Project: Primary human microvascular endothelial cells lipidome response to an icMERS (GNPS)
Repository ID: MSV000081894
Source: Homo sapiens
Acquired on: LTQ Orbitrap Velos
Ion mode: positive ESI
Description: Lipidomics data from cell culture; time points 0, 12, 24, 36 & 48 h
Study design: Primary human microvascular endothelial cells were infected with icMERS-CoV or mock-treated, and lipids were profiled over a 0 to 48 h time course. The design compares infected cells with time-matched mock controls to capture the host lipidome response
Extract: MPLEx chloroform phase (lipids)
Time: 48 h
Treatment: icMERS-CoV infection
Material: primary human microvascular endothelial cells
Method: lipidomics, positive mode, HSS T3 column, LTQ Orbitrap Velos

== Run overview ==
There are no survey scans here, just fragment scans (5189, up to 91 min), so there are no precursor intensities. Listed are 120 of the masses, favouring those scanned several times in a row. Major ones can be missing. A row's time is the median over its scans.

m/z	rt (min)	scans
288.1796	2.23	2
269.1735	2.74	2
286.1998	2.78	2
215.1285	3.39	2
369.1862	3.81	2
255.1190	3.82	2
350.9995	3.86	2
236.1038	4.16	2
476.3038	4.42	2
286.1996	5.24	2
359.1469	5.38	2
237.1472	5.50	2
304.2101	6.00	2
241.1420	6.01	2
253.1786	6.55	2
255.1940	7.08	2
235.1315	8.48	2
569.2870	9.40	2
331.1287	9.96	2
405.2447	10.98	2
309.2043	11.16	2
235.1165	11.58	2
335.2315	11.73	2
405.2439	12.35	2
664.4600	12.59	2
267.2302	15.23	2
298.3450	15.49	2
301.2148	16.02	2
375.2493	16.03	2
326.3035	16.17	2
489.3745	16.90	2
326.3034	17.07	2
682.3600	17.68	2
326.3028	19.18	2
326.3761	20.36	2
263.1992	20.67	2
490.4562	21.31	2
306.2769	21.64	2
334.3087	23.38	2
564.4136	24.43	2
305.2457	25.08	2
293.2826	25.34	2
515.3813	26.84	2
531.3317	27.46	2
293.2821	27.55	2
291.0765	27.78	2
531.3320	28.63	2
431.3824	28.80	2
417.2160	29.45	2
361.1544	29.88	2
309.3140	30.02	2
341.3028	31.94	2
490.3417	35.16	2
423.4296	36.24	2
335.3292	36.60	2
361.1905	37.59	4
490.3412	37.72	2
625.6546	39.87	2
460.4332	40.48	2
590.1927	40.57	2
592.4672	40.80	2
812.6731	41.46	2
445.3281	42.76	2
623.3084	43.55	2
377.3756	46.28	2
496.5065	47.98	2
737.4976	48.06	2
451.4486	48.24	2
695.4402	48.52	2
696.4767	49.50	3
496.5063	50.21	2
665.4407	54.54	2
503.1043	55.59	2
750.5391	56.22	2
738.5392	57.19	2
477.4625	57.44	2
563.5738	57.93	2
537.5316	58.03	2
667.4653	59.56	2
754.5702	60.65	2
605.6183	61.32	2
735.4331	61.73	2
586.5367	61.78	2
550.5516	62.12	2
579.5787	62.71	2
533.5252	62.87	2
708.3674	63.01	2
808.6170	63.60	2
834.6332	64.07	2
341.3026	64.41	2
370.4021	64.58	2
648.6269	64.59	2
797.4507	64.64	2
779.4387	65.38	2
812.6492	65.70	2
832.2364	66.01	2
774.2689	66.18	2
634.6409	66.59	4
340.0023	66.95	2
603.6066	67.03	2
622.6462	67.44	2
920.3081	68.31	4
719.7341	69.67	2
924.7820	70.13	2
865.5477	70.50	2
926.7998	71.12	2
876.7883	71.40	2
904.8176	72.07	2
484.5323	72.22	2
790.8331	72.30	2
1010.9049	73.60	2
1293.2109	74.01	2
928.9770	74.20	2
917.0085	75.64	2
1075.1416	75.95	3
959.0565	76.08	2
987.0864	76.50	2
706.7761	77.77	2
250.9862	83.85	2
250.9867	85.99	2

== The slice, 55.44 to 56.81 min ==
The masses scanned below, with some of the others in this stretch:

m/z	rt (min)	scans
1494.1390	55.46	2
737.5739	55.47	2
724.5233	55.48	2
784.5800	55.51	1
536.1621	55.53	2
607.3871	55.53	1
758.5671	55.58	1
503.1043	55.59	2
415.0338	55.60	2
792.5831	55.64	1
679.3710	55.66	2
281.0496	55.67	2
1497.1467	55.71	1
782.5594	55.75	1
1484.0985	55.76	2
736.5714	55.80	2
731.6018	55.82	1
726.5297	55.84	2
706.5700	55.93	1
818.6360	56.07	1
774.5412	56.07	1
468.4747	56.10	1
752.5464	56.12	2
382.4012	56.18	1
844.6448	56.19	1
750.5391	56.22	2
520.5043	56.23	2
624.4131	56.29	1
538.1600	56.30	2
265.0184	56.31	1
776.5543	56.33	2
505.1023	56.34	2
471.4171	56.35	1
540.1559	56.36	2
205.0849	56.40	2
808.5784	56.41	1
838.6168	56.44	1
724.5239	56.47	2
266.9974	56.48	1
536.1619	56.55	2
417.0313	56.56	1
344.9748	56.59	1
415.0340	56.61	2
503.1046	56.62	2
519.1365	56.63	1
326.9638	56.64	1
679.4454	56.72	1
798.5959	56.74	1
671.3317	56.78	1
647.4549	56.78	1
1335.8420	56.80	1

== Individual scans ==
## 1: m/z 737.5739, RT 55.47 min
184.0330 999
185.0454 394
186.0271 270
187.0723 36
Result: Tentative composition C39H82N2O8P+. A better scan would help confirm this.

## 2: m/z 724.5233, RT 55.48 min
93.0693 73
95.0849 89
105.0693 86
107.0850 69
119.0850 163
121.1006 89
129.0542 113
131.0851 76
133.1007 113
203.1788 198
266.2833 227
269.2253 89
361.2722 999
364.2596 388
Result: The ion is C41H75NO7P+. Likely class: Glycerophospholipids.
Assigned peaks: 364.2596 C18H39NO4P+; 361.2722 C23H37O3+; 269.2253 C20H29+; 266.2833 C18H36N+; 203.1788 C15H23+; 133.1007 C10H13+; 131.0851 C10H11+; 129.0542 C6H9O3+; 121.1006 C9H13+; 119.0850 C9H11+; 107.0850 C8H11+; 105.0693 C8H9+; 95.0849 C7H11+; 93.0693 C7H9+

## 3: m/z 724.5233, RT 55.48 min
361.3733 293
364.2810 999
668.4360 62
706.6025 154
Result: The ion is C41H75NO7P+. A better scan would help confirm this.

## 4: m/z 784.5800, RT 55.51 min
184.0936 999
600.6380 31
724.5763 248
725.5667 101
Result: Tentative composition C44H83NO8P+. A better scan would help confirm this.

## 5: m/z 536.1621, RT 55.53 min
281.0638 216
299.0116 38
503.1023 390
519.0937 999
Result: Likely siloxane background ion. A better scan would help confirm this.

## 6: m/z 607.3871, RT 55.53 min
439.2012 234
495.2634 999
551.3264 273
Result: Likely formula C38H55O4P ([M+H]+, ion C38H56O4P+).
Assigned peaks: 551.3264 C34H48O4P+ (loss of C4H8); 495.2634 C30H40O4P+; 439.2012 C26H32O4P+
Ranked candidates for C38H55O4P [M+H]+: CC(C)(C)c1ccc(OP(=O)(Oc2ccc(C(C)(C)C)cc2C(C)(C)C)Oc2ccc(C(C)(C)C)cc2C(C)(C)C)cc1 (in silico) 16%; (2-tert-butylphenyl) bis(2,4-ditert-butylphenyl) phosphate, CC(C)(C)c1ccc(OP(=O)(Oc2ccccc2C(C)(C)C)Oc2ccc(C(C)(C)C)cc2C(C)(C)C)c(C(C)(C)C)c1 4%; not listed 80%

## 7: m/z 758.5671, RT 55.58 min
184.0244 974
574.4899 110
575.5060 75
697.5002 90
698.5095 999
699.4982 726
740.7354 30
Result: Tentative composition C42H81NO8P+. A better scan would help confirm this.

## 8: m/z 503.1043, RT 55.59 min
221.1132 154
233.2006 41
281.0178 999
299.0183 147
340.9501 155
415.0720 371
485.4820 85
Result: Likely siloxane background ion. A better scan would help confirm this.

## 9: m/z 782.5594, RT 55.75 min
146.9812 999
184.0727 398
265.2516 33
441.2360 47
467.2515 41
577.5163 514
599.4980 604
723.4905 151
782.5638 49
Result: [M+Na]+ of PC 34:1, C42H82NO8P.
Assigned peaks: 782.5638 C42H82NNaO8P+ precursor; 723.4905 C39H73NaO8P+ (loss of C3H9N); 467.2515 C23H41NaO6P+; 441.2360 C21H39NaO6P+; 146.9812 C2H5NaO4P+

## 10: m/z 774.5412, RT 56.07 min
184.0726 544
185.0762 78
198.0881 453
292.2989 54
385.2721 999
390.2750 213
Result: The ion is C45H77NO7P+. Likely class: Glycerophospholipids.
Assigned peaks: 390.2750 C20H41NO4P+; 385.2721 C25H37O3+; 292.2989 C20H38N+; 198.0881 C6H17NO4P+; 184.0726 C5H15NO4P+

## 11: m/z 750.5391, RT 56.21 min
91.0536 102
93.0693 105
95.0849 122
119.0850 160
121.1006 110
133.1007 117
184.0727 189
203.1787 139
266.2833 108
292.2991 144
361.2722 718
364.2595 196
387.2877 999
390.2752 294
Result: The ion is C43H77NO7P+.
Assigned peaks: 390.2752 C20H41NO4P+; 387.2877 C25H39O3+; 364.2595 C18H39NO4P+; 361.2722 C23H37O3+; 292.2991 C20H38N+; 266.2833 C18H36N+; 203.1787 C15H23+; 184.0727 C5H15NO4P+; 133.1007 C10H13+; 121.1006 C9H13+; 119.0850 C9H11+; 95.0849 C7H11+; 93.0693 C7H9+; 91.0536 C7H7+

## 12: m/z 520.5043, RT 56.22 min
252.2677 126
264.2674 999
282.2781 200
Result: ceramide; Cer 18:1;O2/16:0; C34H67NO3; [M+H-H2O]+. Double-bond positions are not determined.
Assigned peaks: 282.2781 C18H36NO+; 264.2674 C18H34N+; 252.2677 C17H34N+

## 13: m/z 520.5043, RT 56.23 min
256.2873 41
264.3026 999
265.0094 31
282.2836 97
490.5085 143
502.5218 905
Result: The ion is C34H66NO2+. A better scan would help confirm this. Much of the strong signal is not assigned to this ion.

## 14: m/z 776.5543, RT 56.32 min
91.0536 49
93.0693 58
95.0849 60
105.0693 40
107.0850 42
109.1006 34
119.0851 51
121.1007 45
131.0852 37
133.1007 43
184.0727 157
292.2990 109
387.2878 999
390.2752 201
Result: The ion is C45H79NO7P+.
Assigned peaks: 390.2752 C20H41NO4P+; 387.2878 C25H39O3+; 292.2990 C20H38N+; 184.0727 C5H15NO4P+; 133.1007 C10H13+; 121.1007 C9H13+; 119.0851 C9H11+; 107.0850 C8H11+; 105.0693 C8H9+; 95.0849 C7H11+; 93.0693 C7H9+; 91.0536 C7H7+

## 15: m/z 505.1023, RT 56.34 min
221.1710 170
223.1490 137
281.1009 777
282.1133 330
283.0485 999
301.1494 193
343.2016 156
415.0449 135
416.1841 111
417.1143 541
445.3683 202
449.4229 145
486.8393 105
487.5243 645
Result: Likely siloxane background ion. A better scan would help confirm this.

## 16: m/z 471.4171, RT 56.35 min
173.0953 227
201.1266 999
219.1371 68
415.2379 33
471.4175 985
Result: Tentative composition C32H55O2+.
Assigned peaks: 471.4175 C32H55O2+ precursor; 219.1371 C14H19O2+; 201.1266 C14H17O+; 173.0953 C12H13O+

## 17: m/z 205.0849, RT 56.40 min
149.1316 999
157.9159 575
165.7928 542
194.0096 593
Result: Tentative composition C12H13O3+.

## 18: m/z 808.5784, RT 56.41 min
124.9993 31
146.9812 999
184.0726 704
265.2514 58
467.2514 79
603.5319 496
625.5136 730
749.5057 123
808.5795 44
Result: A weak lead: PC 36:2, C44H84NO8P, [M+Na]+. A better scan would help confirm this.
Assigned peaks: 808.5795 C44H84NNaO8P+ precursor; 749.5057 C41H75NaO8P+ (loss of C3H9N); 467.2514 C23H41NaO6P+; 265.2514 C18H33O+; 146.9812 C2H5NaO4P+

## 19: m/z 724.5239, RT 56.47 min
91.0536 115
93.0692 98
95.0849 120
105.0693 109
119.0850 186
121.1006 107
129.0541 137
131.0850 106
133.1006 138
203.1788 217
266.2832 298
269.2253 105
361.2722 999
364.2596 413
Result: The ion is C41H75NO7P+. Likely class: Glycerophospholipids.
Assigned peaks: 364.2596 C18H39NO4P+; 361.2722 C23H37O3+; 269.2253 C20H29+; 266.2832 C18H36N+; 203.1788 C15H23+; 133.1006 C10H13+; 131.0850 C10H11+; 129.0541 C6H9O3+; 121.1006 C9H13+; 119.0850 C9H11+; 105.0693 C8H9+; 95.0849 C7H11+; 93.0692 C7H9+; 91.0536 C7H7+

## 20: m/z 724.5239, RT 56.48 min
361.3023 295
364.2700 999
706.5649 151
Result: Tentative composition C41H75NO7P+. A better scan would help confirm this.

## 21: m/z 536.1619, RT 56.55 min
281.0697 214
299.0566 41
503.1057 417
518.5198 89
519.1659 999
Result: Likely siloxane background ion. A better scan would help confirm this.

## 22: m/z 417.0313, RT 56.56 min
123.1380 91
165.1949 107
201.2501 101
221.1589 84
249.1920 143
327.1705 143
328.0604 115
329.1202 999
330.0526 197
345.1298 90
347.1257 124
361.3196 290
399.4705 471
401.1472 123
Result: Likely inorganic or metal-containing ion. A better scan would help confirm this.

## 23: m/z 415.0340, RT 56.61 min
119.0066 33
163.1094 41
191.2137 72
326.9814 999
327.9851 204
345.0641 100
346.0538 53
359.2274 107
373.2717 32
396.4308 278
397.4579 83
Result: Likely inorganic or metal-containing ion. A better scan would help confirm this.

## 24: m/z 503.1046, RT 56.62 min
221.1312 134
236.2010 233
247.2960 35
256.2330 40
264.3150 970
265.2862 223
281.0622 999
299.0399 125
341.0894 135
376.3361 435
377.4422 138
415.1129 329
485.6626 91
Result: Likely siloxane background ion. A better scan would help confirm this.

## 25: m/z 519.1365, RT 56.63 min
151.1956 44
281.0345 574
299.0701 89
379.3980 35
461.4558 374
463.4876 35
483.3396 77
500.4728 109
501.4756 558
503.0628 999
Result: Likely siloxane background ion. A better scan would help confirm this.

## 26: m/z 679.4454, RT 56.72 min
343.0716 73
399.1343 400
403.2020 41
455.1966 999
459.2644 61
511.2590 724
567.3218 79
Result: Likely formula C42H63O5P ([M+H]+, ion C42H64O5P+).
Assigned peaks: 567.3218 C34H48O5P+; 511.2590 C30H40O5P+; 459.2644 C27H40O4P+; 455.1966 C26H32O5P+; 403.2020 C23H32O4P+; 399.1343 C22H24O5P+; 343.0716 C18H16O5P+

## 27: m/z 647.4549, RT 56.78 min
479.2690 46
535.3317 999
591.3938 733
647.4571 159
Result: Likely Irgafos 168, CC(C)(C)c1ccc(OP(Oc2ccc(C(C)(C)C)cc2C(C)(C)C)Oc2ccc(C(C)(C)C)cc2C(C)(C)C)c(C(C)(C)C)c1 (C42H63O3P, [M+H]+).
Assigned peaks: 647.4571 C42H64O3P+ precursor; 591.3938 C38H56O3P+ (loss of C4H8); 535.3317 C34H48O3P+; 479.2690 C30H40O3P+
Ranked candidates for C42H63O3P [M+H]+: Irgafos 168, CC(C)(C)c1ccc(OP(Oc2ccc(C(C)(C)C)cc2C(C)(C)C)Oc2ccc(C(C)(C)C)cc2C(C)(C)C)c(C(C)(C)C)c1 83%; not listed 17%

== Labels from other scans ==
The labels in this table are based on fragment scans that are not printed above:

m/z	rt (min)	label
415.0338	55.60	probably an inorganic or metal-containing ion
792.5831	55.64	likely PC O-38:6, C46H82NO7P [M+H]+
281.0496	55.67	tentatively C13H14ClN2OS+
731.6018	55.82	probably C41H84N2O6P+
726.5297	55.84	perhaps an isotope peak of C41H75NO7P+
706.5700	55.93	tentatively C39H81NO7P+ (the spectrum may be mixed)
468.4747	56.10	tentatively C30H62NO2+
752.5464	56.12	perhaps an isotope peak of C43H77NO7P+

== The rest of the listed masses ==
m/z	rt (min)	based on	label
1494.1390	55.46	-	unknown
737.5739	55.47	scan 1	tentatively C39H82N2O8P+
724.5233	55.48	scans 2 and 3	C41H75NO7P+
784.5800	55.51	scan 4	tentatively C44H83NO8P+
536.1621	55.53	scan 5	probably a siloxane background ion
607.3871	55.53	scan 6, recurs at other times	probably C38H55O4P [M+H]+ (perhaps background, or a peak's tail)
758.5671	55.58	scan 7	tentatively C42H81NO8P+
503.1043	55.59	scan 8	probably a siloxane background ion
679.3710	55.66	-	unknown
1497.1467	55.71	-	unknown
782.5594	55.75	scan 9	PC 34:1, C42H82NO8P [M+Na]+
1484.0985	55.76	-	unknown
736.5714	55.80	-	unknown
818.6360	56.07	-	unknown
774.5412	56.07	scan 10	C45H77NO7P+
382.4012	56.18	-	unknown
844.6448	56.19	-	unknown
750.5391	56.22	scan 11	C43H77NO7P+
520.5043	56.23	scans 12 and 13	Cer 18:1;O2/16:0, C34H67NO3 [M+H-H2O]+
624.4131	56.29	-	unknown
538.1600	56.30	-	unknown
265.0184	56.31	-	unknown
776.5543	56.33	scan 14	C45H79NO7P+
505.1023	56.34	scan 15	probably a siloxane background ion
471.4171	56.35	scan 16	tentatively C32H55O2+
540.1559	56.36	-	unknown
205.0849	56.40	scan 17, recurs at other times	tentatively C12H13O3+ (perhaps background, or a peak's tail)
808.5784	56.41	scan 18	tentatively PC 36:2, C44H84NO8P [M+Na]+
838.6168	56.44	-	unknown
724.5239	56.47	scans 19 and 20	C41H75NO7P+
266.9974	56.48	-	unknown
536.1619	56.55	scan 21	probably a siloxane background ion
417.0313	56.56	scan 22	probably an inorganic or metal-containing ion
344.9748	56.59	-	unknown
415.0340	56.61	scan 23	probably an inorganic or metal-containing ion
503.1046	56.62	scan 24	probably a siloxane background ion
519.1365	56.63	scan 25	probably a siloxane background ion
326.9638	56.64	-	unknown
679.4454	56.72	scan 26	probably C42H63O5P [M+H]+
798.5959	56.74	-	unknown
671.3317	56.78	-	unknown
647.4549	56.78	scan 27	likely Irgafos 168, C42H63O3P [M+H]+, usually a lab contaminant
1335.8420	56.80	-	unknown